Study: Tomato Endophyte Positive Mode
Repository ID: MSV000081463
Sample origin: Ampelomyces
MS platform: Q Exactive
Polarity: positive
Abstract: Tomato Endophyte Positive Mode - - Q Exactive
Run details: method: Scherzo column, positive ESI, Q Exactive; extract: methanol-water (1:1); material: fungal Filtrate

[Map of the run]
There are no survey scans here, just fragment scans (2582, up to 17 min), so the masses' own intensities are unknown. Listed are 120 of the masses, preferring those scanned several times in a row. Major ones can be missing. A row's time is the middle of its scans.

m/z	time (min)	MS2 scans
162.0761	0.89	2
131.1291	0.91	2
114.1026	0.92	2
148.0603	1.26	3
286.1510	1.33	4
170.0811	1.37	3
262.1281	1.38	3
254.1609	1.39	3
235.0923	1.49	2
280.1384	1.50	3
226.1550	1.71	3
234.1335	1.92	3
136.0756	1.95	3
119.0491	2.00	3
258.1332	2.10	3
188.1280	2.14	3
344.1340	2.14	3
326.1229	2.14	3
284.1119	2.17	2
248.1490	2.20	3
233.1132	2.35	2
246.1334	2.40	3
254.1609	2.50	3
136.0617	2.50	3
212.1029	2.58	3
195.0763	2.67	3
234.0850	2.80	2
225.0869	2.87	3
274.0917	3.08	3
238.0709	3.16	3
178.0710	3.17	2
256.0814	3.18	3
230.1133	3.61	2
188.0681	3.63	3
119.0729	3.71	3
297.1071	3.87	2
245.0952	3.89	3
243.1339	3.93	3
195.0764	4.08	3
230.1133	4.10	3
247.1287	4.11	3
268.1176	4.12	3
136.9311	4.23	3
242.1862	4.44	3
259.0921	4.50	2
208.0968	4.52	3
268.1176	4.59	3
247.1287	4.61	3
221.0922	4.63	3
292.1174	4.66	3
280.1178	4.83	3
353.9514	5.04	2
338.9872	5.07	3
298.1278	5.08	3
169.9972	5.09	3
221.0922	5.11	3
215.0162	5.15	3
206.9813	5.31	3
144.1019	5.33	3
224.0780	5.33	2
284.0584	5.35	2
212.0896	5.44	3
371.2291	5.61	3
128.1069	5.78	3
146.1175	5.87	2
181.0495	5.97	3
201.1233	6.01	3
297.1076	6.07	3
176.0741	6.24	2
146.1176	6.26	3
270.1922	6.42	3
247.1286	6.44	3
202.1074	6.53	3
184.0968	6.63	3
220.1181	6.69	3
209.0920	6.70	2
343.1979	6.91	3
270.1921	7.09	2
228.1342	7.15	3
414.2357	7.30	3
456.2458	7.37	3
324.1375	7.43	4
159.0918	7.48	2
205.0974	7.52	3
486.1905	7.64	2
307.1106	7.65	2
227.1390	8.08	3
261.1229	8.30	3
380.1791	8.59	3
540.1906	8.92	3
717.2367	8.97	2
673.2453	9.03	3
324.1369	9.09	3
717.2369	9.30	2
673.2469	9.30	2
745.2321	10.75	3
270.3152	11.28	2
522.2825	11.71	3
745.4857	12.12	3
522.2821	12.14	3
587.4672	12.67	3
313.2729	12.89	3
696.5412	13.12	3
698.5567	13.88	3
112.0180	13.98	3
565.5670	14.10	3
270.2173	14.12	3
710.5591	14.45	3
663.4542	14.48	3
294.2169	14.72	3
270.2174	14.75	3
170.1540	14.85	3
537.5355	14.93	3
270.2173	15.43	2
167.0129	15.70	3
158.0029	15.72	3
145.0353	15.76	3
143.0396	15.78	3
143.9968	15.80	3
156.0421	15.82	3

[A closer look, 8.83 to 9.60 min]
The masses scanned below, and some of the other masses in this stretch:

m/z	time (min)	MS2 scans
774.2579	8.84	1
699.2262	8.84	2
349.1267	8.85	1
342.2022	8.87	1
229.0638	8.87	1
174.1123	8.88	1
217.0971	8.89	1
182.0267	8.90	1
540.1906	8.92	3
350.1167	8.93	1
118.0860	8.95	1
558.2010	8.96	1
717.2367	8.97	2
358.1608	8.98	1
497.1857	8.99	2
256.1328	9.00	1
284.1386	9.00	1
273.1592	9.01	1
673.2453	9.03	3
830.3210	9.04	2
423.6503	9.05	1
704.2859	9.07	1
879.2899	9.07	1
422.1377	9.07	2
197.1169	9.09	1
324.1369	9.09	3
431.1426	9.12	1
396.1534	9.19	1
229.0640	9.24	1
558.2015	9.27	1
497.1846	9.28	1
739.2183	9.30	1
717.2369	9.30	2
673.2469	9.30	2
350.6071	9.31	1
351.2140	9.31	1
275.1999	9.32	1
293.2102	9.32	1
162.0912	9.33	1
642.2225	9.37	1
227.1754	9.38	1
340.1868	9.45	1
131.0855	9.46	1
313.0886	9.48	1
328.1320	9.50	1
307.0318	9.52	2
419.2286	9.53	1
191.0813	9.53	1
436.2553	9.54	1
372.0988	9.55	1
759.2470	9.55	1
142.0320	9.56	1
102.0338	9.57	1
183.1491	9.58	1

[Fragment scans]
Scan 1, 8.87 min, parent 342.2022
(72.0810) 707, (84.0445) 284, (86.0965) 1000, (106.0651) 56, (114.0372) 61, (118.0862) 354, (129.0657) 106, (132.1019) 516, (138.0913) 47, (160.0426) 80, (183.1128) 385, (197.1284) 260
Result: Ion C16H28N3O5+, likely [M+H]+ of C16H27N3O5; structure open. Estimated probability 0.81. Likely class: Carboxylic acids and derivatives.
Annotated peaks:
- m/z 72.0810 C4H10N+
- m/z 84.0445 C4H6NO+
- m/z 86.0965 C5H12N+
- m/z 106.0651 C7H8N+
- m/z 118.0862 C5H12NO2+
- m/z 129.0657 C5H9N2O2+
- m/z 132.1019 C6H14NO2+
- m/z 138.0913 C8H12NO+
- m/z 183.1128 C9H15N2O2+ (C7H13NO3 lost)
- m/z 197.1284 C10H17N2O2+ (C6H11NO3 lost)
Chance of each structure for C16H27N3O5 [M+H]+:
- CC(C)CC(NC(=O)C(NC(=O)C1CCC(=O)N1)C(C)C)C(=O)O (in silico) (0.09)
- CCC(C)C(NC(=O)C(NC(=O)C1CCC(=O)N1)C(C)C)C(=O)O (in silico) (0.04)
- other (0.87)

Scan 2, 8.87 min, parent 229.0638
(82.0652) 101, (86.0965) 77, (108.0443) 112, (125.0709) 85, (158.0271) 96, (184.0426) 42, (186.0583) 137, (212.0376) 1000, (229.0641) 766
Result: The ion is C9H13N2O3S+. Estimated probability 0.99. Likely class: Carboxylic acids and derivatives.
Annotated peaks:
- m/z 82.0652 C5H8N+ (C4H5NO3S lost)
- m/z 108.0443 C6H6NO+ (C3H7NO2S lost)
- m/z 125.0709 C6H9N2O+ (C3H4O2S lost)
- m/z 158.0271 C6H8NO2S+ (C3H5NO lost)
- m/z 184.0426 C8H10NO2S+ (CH3NO lost)
- m/z 186.0583 C8H12NO2S+ (HNCO lost)
- m/z 212.0376 C9H10NO3S+ (NH3 lost)
- m/z 229.0641 C9H13N2O3S+ precursor

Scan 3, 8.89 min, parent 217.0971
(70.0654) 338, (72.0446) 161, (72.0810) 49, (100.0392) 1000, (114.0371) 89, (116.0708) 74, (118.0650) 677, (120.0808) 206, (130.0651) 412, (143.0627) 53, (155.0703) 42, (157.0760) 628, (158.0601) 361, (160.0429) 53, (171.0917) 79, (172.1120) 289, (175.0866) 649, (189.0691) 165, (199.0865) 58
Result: Ion C12H13N2O2+, likely [M+H]+ of C12H12N2O2; structure open. Estimated probability 0.97.
Annotated peaks:
- m/z 70.0654 C4H8N+ (C8H5NO2 lost)
- m/z 72.0446 C3H6NO+ (C9H7NO lost)
- m/z 100.0392 C4H6NO2+ (C8H7N lost)
- m/z 118.0650 C8H8N+ (C4H5NO2 lost)
- m/z 120.0808 C8H10N+ (C4H3NO2 lost)
- m/z 130.0651 C9H8N+ (C3H5NO2 lost)
- m/z 157.0760 C10H9N2+ (C2H4O2 lost)
- m/z 158.0601 C10H8NO+ (C2H5NO lost)
- m/z 171.0917 C11H11N2+ (CH2O2 lost)
- m/z 175.0866 C10H11N2O+ (C2H2O lost)
- m/z 199.0865 C12H11N2O+ (H2O lost)
Chance of each structure for C12H12N2O2 [M+H]+:
- N-Acetyl-beta-oxotryptamine, CC(=O)NCC(=O)c1c[nH]c2ccccc12 (0.41)
- other (0.59)

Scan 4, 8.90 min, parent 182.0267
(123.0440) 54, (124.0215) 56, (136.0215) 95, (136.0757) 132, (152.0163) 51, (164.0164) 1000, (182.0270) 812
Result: Ion C8H8NO2S+, likely [M+H]+ of C8H7NO2S; structure open. Estimated probability 0.86.
Annotated peaks:
- m/z 123.0440 C7H7O2+ (CHNS lost)
- m/z 124.0215 C6H6NS+ (C2H2O2 lost)
- m/z 136.0215 C7H6NS+ (CH2O2 lost)
- m/z 152.0163 C7H6NOS+ (CH2O lost)
- m/z 164.0164 C8H6NOS+ (H2O lost)
- m/z 182.0270 C8H8NO2S+ precursor
Chance of each structure for C8H7NO2S [M+H]+:
- OCc1ccc(-c2nccs2)o1 (in silico) (0.21)
- other (0.79)

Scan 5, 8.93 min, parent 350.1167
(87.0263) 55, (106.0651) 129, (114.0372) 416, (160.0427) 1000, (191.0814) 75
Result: The ion is C16H20N3O4S+. Estimated probability 1.00. Likely class: Lactams.
Annotated peaks:
- m/z 87.0263 C4H7S+
- m/z 106.0651 C7H8N+
- m/z 114.0372 C5H8NS+
- m/z 160.0427 C6H10NO2S+ (C10H10N2O2 lost)
- m/z 191.0814 C10H11N2O2+ (C6H9NO2S lost)

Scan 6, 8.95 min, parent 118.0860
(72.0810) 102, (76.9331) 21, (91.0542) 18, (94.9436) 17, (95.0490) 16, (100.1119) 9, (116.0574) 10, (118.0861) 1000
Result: The ion is C5H12NO2+. Estimated probability 0.99. Likely class: Carboxylic acids and derivatives.
Annotated peaks:
- m/z 72.0810 C4H10N+ (CH2O2 lost)
- m/z 118.0861 C5H12NO2+ precursor

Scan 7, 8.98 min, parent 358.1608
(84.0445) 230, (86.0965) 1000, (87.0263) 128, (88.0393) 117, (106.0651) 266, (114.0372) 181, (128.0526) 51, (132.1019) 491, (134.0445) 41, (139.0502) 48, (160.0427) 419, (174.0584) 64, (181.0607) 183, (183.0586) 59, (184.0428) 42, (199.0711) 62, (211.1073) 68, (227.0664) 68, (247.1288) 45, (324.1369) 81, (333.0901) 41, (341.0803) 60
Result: Ion formula probably C15H24N3O7+. Estimated probability 0.55.
Annotated peaks:
- m/z 84.0445 C4H6NO+
- m/z 86.0965 C5H12N+
- m/z 88.0393 C3H6NO2+
- m/z 106.0651 C7H8N+
- m/z 132.1019 C6H14NO2+
- m/z 134.0445 C4H8NO4+
- m/z 139.0502 C6H7N2O2+
- m/z 181.0607 C8H9N2O3+ (C7H15NO4 lost)
- m/z 199.0711 C8H11N2O4+ (C7H13NO3 lost)
- m/z 211.1073 C10H15N2O3+ (C5H9NO4 lost)
- m/z 227.0664 C9H11N2O5+ (C6H13NO2 lost)
- m/z 247.1288 C10H19N2O5+ (C5H5NO2 lost)

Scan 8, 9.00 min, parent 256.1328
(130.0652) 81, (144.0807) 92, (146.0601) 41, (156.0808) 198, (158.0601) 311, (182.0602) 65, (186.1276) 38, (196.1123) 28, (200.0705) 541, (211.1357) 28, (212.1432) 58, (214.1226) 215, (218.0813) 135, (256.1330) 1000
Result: The ion is C16H18NO2+. Estimated probability 0.99.
Annotated peaks:
- m/z 130.0652 C9H8N+ (C7H10O2 lost)
- m/z 144.0807 C10H10N+ (C6H8O2 lost)
- m/z 146.0601 C9H8NO+ (C7H10O lost)
- m/z 156.0808 C11H10N+ (C5H8O2 lost)
- m/z 158.0601 C10H8NO+ (C6H10O lost)
- m/z 182.0602 C12H8NO+ (C4H10O lost)
- m/z 186.1276 C13H16N+ (C3H2O2 lost)
- m/z 196.1123 C14H14N+ (C2H4O2 lost)
- m/z 200.0705 C12H10NO2+ (C4H8 lost)
- m/z 212.1432 C15H18N+ (CO2 lost)
- m/z 214.1226 C14H16NO+ (C2H2O lost)
- m/z 256.1330 C16H18NO2+ precursor

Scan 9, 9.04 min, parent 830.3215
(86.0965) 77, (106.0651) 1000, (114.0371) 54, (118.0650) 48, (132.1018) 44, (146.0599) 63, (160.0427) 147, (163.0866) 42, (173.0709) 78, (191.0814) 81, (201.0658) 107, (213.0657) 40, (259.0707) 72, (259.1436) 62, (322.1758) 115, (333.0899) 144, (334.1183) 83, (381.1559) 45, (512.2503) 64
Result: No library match. Formula: undetermined. Low-mass fragments fit 106.0651 C7H8N+, 86.0965 C5H12N+.

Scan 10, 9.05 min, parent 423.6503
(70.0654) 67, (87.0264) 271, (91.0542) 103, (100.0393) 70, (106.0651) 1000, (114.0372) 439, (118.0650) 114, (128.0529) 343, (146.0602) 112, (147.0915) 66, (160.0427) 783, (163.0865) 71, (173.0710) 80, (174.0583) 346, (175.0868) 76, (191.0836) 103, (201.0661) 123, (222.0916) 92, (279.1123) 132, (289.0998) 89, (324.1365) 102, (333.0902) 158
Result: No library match. Formula: undetermined. Low-mass fragments fit 147.0915 C9H11N2+, 118.0650 C8H8N+, 106.0651 C7H8N+, 100.0393 C4H6NO2+, 91.0542 C7H7+, 70.0654 C4H8N+.

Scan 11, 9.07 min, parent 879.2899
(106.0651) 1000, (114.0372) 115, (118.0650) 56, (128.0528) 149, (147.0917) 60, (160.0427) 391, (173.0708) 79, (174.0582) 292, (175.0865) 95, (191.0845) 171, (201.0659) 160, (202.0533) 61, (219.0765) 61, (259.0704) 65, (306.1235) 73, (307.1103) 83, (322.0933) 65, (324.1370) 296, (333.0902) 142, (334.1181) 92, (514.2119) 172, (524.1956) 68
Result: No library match. Formula: undetermined. Low-mass fragments fit 147.0917 C9H11N2+, 118.0650 C8H8N+, 106.0651 C7H8N+.

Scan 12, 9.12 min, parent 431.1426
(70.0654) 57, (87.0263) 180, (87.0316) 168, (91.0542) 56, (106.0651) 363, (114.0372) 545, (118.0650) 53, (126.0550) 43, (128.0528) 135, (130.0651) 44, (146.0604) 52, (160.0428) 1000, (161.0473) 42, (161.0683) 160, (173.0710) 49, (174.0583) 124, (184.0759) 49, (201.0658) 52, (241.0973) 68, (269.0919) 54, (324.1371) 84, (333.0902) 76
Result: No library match. Formula candidates: C25H23N2O3S+, score 0.33. Low-mass fragments fit 118.0650 C8H8N+, 106.0651 C7H8N+, 91.0542 C7H7+, 70.0654 C4H8N+.

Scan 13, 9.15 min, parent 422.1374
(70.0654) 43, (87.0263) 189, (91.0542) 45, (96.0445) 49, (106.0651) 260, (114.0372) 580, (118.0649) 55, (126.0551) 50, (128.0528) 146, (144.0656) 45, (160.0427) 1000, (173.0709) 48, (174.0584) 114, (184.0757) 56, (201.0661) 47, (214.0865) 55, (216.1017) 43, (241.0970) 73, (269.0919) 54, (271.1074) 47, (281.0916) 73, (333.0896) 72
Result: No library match. Formula candidates: C19H24N3O6S+, score 0.71. Top candidate: [M+H]+ of C19H23N3O6S. Assuming C19H24N3O6S+: fragments: 333.0896 C16H17N2O4S+, 281.0916 C16H13N2O3+, 271.1074 C15H15N2O3+, 269.0919 C15H13N2O3+, 241.0970 C14H13N2O2+, 216.1017 C13H14NO2+, 201.0661 C11H9N2O2+, 174.0584 C7H12NO2S+, 173.0709 C10H9N2O+, 160.0427 C6H10NO2S+, 144.0656 C6H10NO3+, 128.0528 C6H10NS+, 126.0551 C6H8NO2+, 118.0649 C8H8N+, 114.0372 C5H8NS+, 106.0651 C7H8N+, 96.0445 C5H6NO+, 91.0542 C7H7+, 87.0263 C4H7S+, 70.0654 C4H8N+.

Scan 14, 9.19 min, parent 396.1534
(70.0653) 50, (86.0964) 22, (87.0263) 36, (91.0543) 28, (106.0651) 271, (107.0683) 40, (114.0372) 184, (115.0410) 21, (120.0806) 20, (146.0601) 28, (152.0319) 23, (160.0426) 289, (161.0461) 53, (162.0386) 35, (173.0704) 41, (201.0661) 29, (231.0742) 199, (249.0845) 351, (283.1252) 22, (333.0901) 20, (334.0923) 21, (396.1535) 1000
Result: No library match. Formula: undetermined. Low-mass fragments fit 120.0806 C8H10N+, 106.0651 C7H8N+, 91.0543 C7H7+, 86.0964 C5H12N+, 70.0653 C4H8N+.

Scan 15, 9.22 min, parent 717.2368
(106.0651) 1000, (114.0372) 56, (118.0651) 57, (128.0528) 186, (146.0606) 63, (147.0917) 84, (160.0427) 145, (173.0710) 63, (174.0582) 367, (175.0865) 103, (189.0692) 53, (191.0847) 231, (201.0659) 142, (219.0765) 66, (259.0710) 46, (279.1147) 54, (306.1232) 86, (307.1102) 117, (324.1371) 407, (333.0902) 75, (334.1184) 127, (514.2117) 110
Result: [M+H]+ of C32H40N6O9S2; a weak lead is CC1(C)SC(CN(C(=O)O)C(=O)C(NC(=O)C(NC(=O)C(N)c2ccccc2)C2NC(C(=O)O)C(C)(C)S2)c2ccccc2)NC1C(=O)O or something close to it. Estimated probability 0.51. Likely class: Carboxylic acids and derivatives.
Annotated peaks:
- m/z 106.0651 C7H8N+
- m/z 114.0372 C5H8NS+
- m/z 118.0651 C8H8N+
- m/z 128.0528 C6H10NS+
- m/z 146.0606 C9H8NO+
- m/z 147.0917 C9H11N2+
- m/z 160.0427 C6H10NO2S+
- m/z 173.0710 C10H9N2O+
- m/z 174.0582 C7H12NO2S+
- m/z 175.0865 C10H11N2O+
- m/z 219.0765 C11H11N2O3+
Chance of each structure for C32H40N6O9S2 [M+H]+:
- CC1(C)SC(CN(C(=O)O)C(=O)C(NC(=O)C(NC(=O)C(N)c2ccccc2)C2NC(C(=O)O)C(C)(C)S2)c2ccccc2)NC1C(=O)O (0.40)
- CC1(C)SC(C(NC(=O)C(NC(=O)C(NC(=O)C(N)c2ccccc2)C2NC(C(=O)O)C(C)(C)S2)c2ccccc2)C(=O)O)NC1C(=O)O (0.16)
- other (0.44)

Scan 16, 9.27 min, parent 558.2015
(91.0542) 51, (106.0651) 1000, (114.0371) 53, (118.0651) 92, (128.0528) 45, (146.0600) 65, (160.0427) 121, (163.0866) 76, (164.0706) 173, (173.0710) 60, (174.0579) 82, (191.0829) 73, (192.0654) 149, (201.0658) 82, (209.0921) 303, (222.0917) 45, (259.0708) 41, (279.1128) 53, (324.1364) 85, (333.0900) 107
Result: Ion C26H32N5O7S+, likely [M+H]+ of C26H31N5O7S; structure open. Estimated probability 0.86.
Annotated peaks:
- m/z 91.0542 C7H7+
- m/z 106.0651 C7H8N+
- m/z 114.0371 C5H8NS+
- m/z 118.0651 C8H8N+
- m/z 128.0528 C6H10NS+
- m/z 146.0600 C9H8NO+
- m/z 160.0427 C6H10NO2S+
- m/z 163.0866 C9H11N2O+
- m/z 164.0706 C9H10NO2+
- m/z 173.0710 C10H9N2O+
- m/z 174.0579 C7H12NO2S+
- m/z 192.0654 C10H10NO3+
- m/z 209.0921 C10H13N2O3+
- m/z 222.0917 C15H12NO+
- m/z 324.1364 C15H22N3O3S+
Chance of each structure for C26H31N5O7S [M+H]+:
- CC1(C)SC(C(NC(=O)C(N)c2ccccc2)C(=O)NC(C(=O)NCC(=O)O)c2ccccc2)NC1C(=O)O (in silico) (0.20)
- other (0.80)

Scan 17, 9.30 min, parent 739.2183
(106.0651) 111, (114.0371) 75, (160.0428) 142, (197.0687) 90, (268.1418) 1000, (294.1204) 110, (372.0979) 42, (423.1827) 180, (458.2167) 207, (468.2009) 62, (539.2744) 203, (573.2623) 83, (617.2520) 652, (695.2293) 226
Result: Appears at about the same time as scan 15, and the two masses fit one molecule, C32H40N6O9S2, as [M+H]+ there and [M+Na]+ here. The ion is then C32H40N6NaO9S2+.
Annotated peaks:
- m/z 106.0651 C7H8N+
- m/z 114.0371 C5H8NS+
- m/z 160.0428 C6H10NO2S+
- m/z 197.0687 C10H10N2NaO+
- m/z 268.1418 C14H19N3NaO+
- m/z 617.2520 C30H38N6NaO5S+ (C2H2O4S lost)
- m/z 695.2293 C31H40N6NaO7S2+ (CO2 lost)

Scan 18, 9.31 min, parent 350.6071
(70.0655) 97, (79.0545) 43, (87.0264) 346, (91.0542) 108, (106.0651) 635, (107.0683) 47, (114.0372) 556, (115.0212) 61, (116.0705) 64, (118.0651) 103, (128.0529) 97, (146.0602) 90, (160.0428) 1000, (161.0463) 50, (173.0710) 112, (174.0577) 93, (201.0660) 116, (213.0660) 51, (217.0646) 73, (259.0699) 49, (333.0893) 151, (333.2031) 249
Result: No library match. Formula: undetermined. Low-mass fragments fit 118.0651 C8H8N+, 116.0705 C5H10NO2+, 106.0651 C7H8N+, 91.0542 C7H7+, 70.0655 C4H8N+.

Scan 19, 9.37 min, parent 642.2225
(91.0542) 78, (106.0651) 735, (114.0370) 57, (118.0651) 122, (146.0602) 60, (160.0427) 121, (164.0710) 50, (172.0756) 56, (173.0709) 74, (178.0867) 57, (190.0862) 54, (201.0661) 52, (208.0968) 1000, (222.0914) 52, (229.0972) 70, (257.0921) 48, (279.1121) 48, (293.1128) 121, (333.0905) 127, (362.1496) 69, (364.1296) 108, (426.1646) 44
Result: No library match. Formula: undetermined. Low-mass fragments fit 118.0651 C8H8N+, 106.0651 C7H8N+, 91.0542 C7H7+.

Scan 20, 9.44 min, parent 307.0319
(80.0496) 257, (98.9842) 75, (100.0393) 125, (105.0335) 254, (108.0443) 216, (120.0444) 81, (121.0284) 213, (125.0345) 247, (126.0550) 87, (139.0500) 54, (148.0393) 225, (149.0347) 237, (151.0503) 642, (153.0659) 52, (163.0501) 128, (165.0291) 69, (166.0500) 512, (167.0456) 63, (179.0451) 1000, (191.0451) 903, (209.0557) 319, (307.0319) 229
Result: Ion C9H12N2O8P+, likely [M+H]+ of C9H11N2O8P; structure open. Estimated probability 0.78.
Annotated peaks:
- m/z 80.0496 C5H6N+
- m/z 98.9842 H4O4P+
- m/z 100.0393 C4H6NO2+
- m/z 105.0335 C7H5O+
- m/z 108.0443 C6H6NO+ (C3H6NO7P lost)
- m/z 120.0444 C7H6NO+ (C2H6NO7P lost)
- m/z 121.0284 C7H5O2+ (C2H7N2O6P lost)
- m/z 125.0345 C5H5N2O2+ (C4H7O6P lost)
- m/z 126.0550 C6H8NO2+ (C3H4NO6P lost)
- m/z 139.0500 C6H7N2O2+ (C3H5O6P lost)
- m/z 148.0393 C8H6NO2+ (CH6NO6P lost)
- m/z 149.0347 C7H5N2O2+ (C2H7O6P lost)
- m/z 151.0503 C7H7N2O2+ (C2H5O6P lost)
- m/z 153.0659 C7H9N2O2+ (C2H3O6P lost)
- m/z 163.0501 C8H7N2O2+ (CH5O6P lost)
- m/z 165.0291 C7H5N2O3+ (C2H7O5P lost)
- m/z 166.0500 C8H8NO3+ (CH4NO5P lost)
- m/z 167.0456 C7H7N2O3+ (C2H5O5P lost)
- m/z 179.0451 C8H7N2O3+ (CH5O5P lost)
- m/z 209.0557 C9H9N2O4+ (H3PO4 lost)
- m/z 307.0319 C9H12N2O8P+ precursor
Chance of each structure:
- O=c1[nH]cc(C2OC(CO)C3OP(=O)(O)OC23)c(=O)[nH]1 as [M+H]+ (0.08)
- O=c1[nH]cc(C2OC(CO)C(OP(=O)(O)O)C2O)c(=O)[nH]1 as [M+H-H2O]+ (0.04)
- other (0.88)

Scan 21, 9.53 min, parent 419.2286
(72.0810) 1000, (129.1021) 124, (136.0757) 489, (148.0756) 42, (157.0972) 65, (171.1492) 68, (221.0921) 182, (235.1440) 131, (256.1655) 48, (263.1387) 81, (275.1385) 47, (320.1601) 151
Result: Ion C21H31N4O5+, likely [M+H]+ of C21H30N4O5; structure open. Estimated probability 0.97. Likely class: Carboxylic acids and derivatives.
Annotated peaks:
- m/z 72.0810 C4H10N+
- m/z 129.1021 C6H13N2O+
- m/z 136.0757 C8H10NO+
- m/z 148.0756 C9H10NO+
- m/z 157.0972 C7H13N2O2+
- m/z 171.1492 C9H19N2O+
- m/z 221.0921 C11H13N2O3+ (C10H18N2O2 lost)
- m/z 235.1440 C13H19N2O2+ (C8H12N2O3 lost)
- m/z 256.1655 C12H22N3O3+ (C9H9NO2 lost)
- m/z 263.1387 C14H19N2O3+ (C7H12N2O2 lost)
- m/z 275.1385 C15H19N2O3+ (C6H12N2O2 lost)
- m/z 320.1601 C16H22N3O4+ (C5H9NO lost)
Chance of each structure for C21H30N4O5 [M+H]+:
- CC(C)C1NC(=O)CNC(=O)C(Cc2ccc(O)cc2)NC(=O)C(C(C)C)NC1=O (in silico) (0.17)
- CC(C)C1NC(=O)C(Cc2ccc(O)cc2)NC(=O)CNC(=O)C(C(C)C)NC1=O (in silico) (0.07)
- other (0.76)

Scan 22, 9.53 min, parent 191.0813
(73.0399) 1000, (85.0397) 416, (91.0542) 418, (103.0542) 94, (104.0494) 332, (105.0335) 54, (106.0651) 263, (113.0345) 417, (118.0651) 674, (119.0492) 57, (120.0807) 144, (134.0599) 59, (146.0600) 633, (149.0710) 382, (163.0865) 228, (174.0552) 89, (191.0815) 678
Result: Ion C10H11N2O2+, likely [M+H]+ of C10H10N2O2; structure open. Estimated probability 0.99.
Annotated peaks:
- m/z 73.0399 C2H5N2O+ (C8H6O lost)
- m/z 85.0397 C3H5N2O+ (C7H6O lost)
- m/z 91.0542 C7H7+ (C3H4N2O2 lost)
- m/z 103.0542 C8H7+ (C2H4N2O2 lost)
- m/z 104.0494 C7H6N+ (C3H5NO2 lost)
- m/z 105.0335 C7H5O+ (C3H6N2O lost)
- m/z 106.0651 C7H8N+ (C3H3NO2 lost)
- m/z 113.0345 C4H5N2O2+ (C6H6 lost)
- m/z 118.0651 C8H8N+ (C2H3NO2 lost)
- m/z 119.0492 C8H7O+ (C2H4N2O lost)
- m/z 120.0807 C8H10N+ (C2HNO2 lost)
- m/z 134.0599 C8H8NO+ (C2H3NO lost)
- m/z 146.0600 C9H8NO+ (CH3NO lost)
- m/z 149.0710 C8H9N2O+ (C2H2O lost)
- m/z 163.0865 C9H11N2O+ (CO lost)
- m/z 174.0552 C10H8NO2+ (NH3 lost)
- m/z 191.0815 C10H11N2O2+ precursor

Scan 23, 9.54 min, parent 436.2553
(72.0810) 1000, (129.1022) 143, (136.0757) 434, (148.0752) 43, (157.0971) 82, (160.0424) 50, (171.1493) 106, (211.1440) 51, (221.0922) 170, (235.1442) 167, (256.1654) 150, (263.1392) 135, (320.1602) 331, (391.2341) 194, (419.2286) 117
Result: Elutes with scan 21, and the two masses fit one molecule, C21H30N4O5, as [M+H]+ there and [M+NH4]+ here. So this ion is probably C21H34N5O5+.
Annotated peaks:
- m/z 72.0810 C4H10N+
- m/z 129.1022 C6H13N2O+
- m/z 136.0757 C8H10NO+
- m/z 148.0752 C9H10NO+
- m/z 157.0971 C7H13N2O2+
- m/z 171.1493 C9H19N2O+
- m/z 211.1440 C11H19N2O2+
- m/z 221.0922 C11H13N2O3+
- m/z 235.1442 C13H19N2O2+
- m/z 256.1654 C12H22N3O3+ (C9H12N2O2 lost)
- m/z 263.1392 C14H19N2O3+ (C7H15N3O2 lost)
- m/z 320.1602 C16H22N3O4+ (C5H12N2O lost)
- m/z 391.2341 C20H31N4O4+ (CH3NO lost)
- m/z 419.2286 C21H31N4O5+ (NH3 lost)
Chance of each structure for C21H30N4O5 [M+NH4]+:
- CC(C)C1NC(=O)CNC(=O)C(Cc2ccc(O)cc2)NC(=O)C(C(C)C)NC1=O (in silico) (0.17)
- CC(C)C1NC(=O)C(Cc2ccc(O)cc2)NC(=O)CNC(=O)C(C(C)C)NC1=O (in silico) (0.04)
- other (0.79)

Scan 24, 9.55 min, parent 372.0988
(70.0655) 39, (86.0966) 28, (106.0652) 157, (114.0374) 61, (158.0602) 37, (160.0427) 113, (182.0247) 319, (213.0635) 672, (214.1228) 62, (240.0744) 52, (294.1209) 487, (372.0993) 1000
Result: Ion C16H19N3NaO4S+, likely [M+Na]+ of C16H19N3O4S; structure open. Estimated probability 0.99. Likely class: Peptidomimetics.
Annotated peaks:
- m/z 70.0655 C4H8N+
- m/z 86.0966 C5H12N+
- m/z 106.0652 C7H8N+
- m/z 114.0374 C5H8NS+
- m/z 160.0427 C6H10NO2S+
- m/z 182.0247 C6H9NNaO2S+ (C10H10N2O2 lost)
- m/z 213.0635 C10H10N2NaO2+ (C6H9NO2S lost)
- m/z 214.1228 C14H16NO+ (C2H3N2NaO3S lost)
- m/z 240.0744 C11H11N3NaO2+ (C5H8O2S lost)
- m/z 294.1209 C15H17N3NaO2+ (CH2O2S lost)
- m/z 372.0993 C16H19N3NaO4S+ precursor
Chance of each structure for C16H19N3O4S [M+Na]+:
- CC1(C)SC(C2NC(=O)C(c3ccccc3)NC2=O)NC1C(=O)O (0.15)
- Ampicillin, CC1(C)SC2C(NC(=O)C(N)c3ccccc3)C(=O)N2C1C(=O)O (0.10)
- other (0.75)

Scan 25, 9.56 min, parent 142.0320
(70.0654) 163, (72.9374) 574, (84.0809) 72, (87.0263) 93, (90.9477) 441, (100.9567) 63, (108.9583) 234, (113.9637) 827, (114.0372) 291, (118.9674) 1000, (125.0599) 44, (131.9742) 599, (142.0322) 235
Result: Reads as chromium adduct ion (CrC4H12NO+). Estimated probability 0.58.

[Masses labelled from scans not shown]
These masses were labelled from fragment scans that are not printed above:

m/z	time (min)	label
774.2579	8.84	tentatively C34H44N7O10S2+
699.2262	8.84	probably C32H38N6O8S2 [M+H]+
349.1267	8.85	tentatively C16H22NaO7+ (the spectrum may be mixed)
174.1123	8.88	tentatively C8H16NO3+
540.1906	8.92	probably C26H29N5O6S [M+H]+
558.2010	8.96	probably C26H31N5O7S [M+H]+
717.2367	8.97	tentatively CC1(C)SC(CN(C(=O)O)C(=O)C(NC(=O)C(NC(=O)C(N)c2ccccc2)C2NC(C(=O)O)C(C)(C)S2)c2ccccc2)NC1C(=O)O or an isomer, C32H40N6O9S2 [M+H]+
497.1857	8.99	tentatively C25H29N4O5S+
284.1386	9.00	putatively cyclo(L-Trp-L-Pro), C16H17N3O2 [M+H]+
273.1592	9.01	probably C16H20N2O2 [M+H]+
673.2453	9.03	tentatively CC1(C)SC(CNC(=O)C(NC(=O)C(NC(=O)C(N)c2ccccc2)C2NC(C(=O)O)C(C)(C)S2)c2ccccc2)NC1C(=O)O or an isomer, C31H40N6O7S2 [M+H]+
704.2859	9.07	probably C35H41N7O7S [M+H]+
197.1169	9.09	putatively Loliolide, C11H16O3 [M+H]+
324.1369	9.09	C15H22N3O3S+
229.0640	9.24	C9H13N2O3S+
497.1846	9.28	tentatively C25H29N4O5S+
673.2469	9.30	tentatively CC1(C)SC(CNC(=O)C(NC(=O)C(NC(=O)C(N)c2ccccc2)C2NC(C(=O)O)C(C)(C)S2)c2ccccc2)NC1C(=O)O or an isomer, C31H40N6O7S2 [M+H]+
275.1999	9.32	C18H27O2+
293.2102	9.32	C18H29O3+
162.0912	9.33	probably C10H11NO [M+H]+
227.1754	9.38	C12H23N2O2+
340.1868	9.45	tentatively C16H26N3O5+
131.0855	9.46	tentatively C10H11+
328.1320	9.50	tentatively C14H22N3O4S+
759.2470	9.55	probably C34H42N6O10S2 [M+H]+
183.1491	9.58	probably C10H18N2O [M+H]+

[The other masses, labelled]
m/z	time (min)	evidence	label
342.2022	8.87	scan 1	probably C16H27N3O5 [M+H]+
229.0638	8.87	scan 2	C9H13N2O3S+
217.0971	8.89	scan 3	probably C12H12N2O2 [M+H]+
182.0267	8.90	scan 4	probably C8H7NO2S [M+H]+
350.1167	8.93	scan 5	C16H20N3O4S+
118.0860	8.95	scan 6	C5H12NO2+
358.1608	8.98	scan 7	tentatively C15H24N3O7+
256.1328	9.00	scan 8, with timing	probably [M+H-NH3]+ of the molecule that gives 273.1592 (C16H20N2O2)
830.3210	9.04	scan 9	unlabelled
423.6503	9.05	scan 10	unlabelled
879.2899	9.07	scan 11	unlabelled
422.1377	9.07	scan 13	unlabelled
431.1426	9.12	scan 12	unlabelled
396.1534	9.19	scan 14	unlabelled
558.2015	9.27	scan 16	probably C26H31N5O7S [M+H]+
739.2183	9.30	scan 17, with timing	probably [M+Na]+ of the molecule that gives 717.2369 (C32H40N6O9S2)
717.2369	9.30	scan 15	tentatively CC1(C)SC(CN(C(=O)O)C(=O)C(NC(=O)C(NC(=O)C(N)c2ccccc2)C2NC(C(=O)O)C(C)(C)S2)c2ccccc2)NC1C(=O)O or an isomer, C32H40N6O9S2 [M+H]+
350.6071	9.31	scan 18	unlabelled
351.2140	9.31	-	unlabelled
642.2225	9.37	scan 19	unlabelled
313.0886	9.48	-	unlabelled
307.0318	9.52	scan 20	probably C9H11N2O8P [M+H]+
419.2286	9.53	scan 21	probably C21H30N4O5 [M+H]+
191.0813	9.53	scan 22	probably C10H10N2O2 [M+H]+
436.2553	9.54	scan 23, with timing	probably [M+NH4]+ of the molecule that gives 419.2286 (C21H30N4O5)
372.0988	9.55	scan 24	probably C16H19N3O4S [M+Na]+
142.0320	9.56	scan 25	probably a chromium adduct ion
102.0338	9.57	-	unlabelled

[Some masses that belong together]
- At 9.01 min, 2 masses probably come from one molecule, C16H20N2O2: 273.1592 [M+H]+ and 256.1328 [M+H-NH3]+.
- At 9.30 min, 2 masses probably come from one molecule, tentatively CC1(C)SC(CN(C(=O)O)C(=O)C(NC(=O)C(NC(=O)C(N)c2ccccc2)C2NC(C(=O)O)C(C)(C)S2)c2ccccc2)NC1C(=O)O or an isomer (C32H40N6O9S2): 717.2369 [M+H]+ and 739.2183 [M+Na]+.
- At 9.53 min, 2 masses probably come from one molecule, C21H30N4O5: 419.2286 [M+H]+ and 436.2553 [M+NH4]+.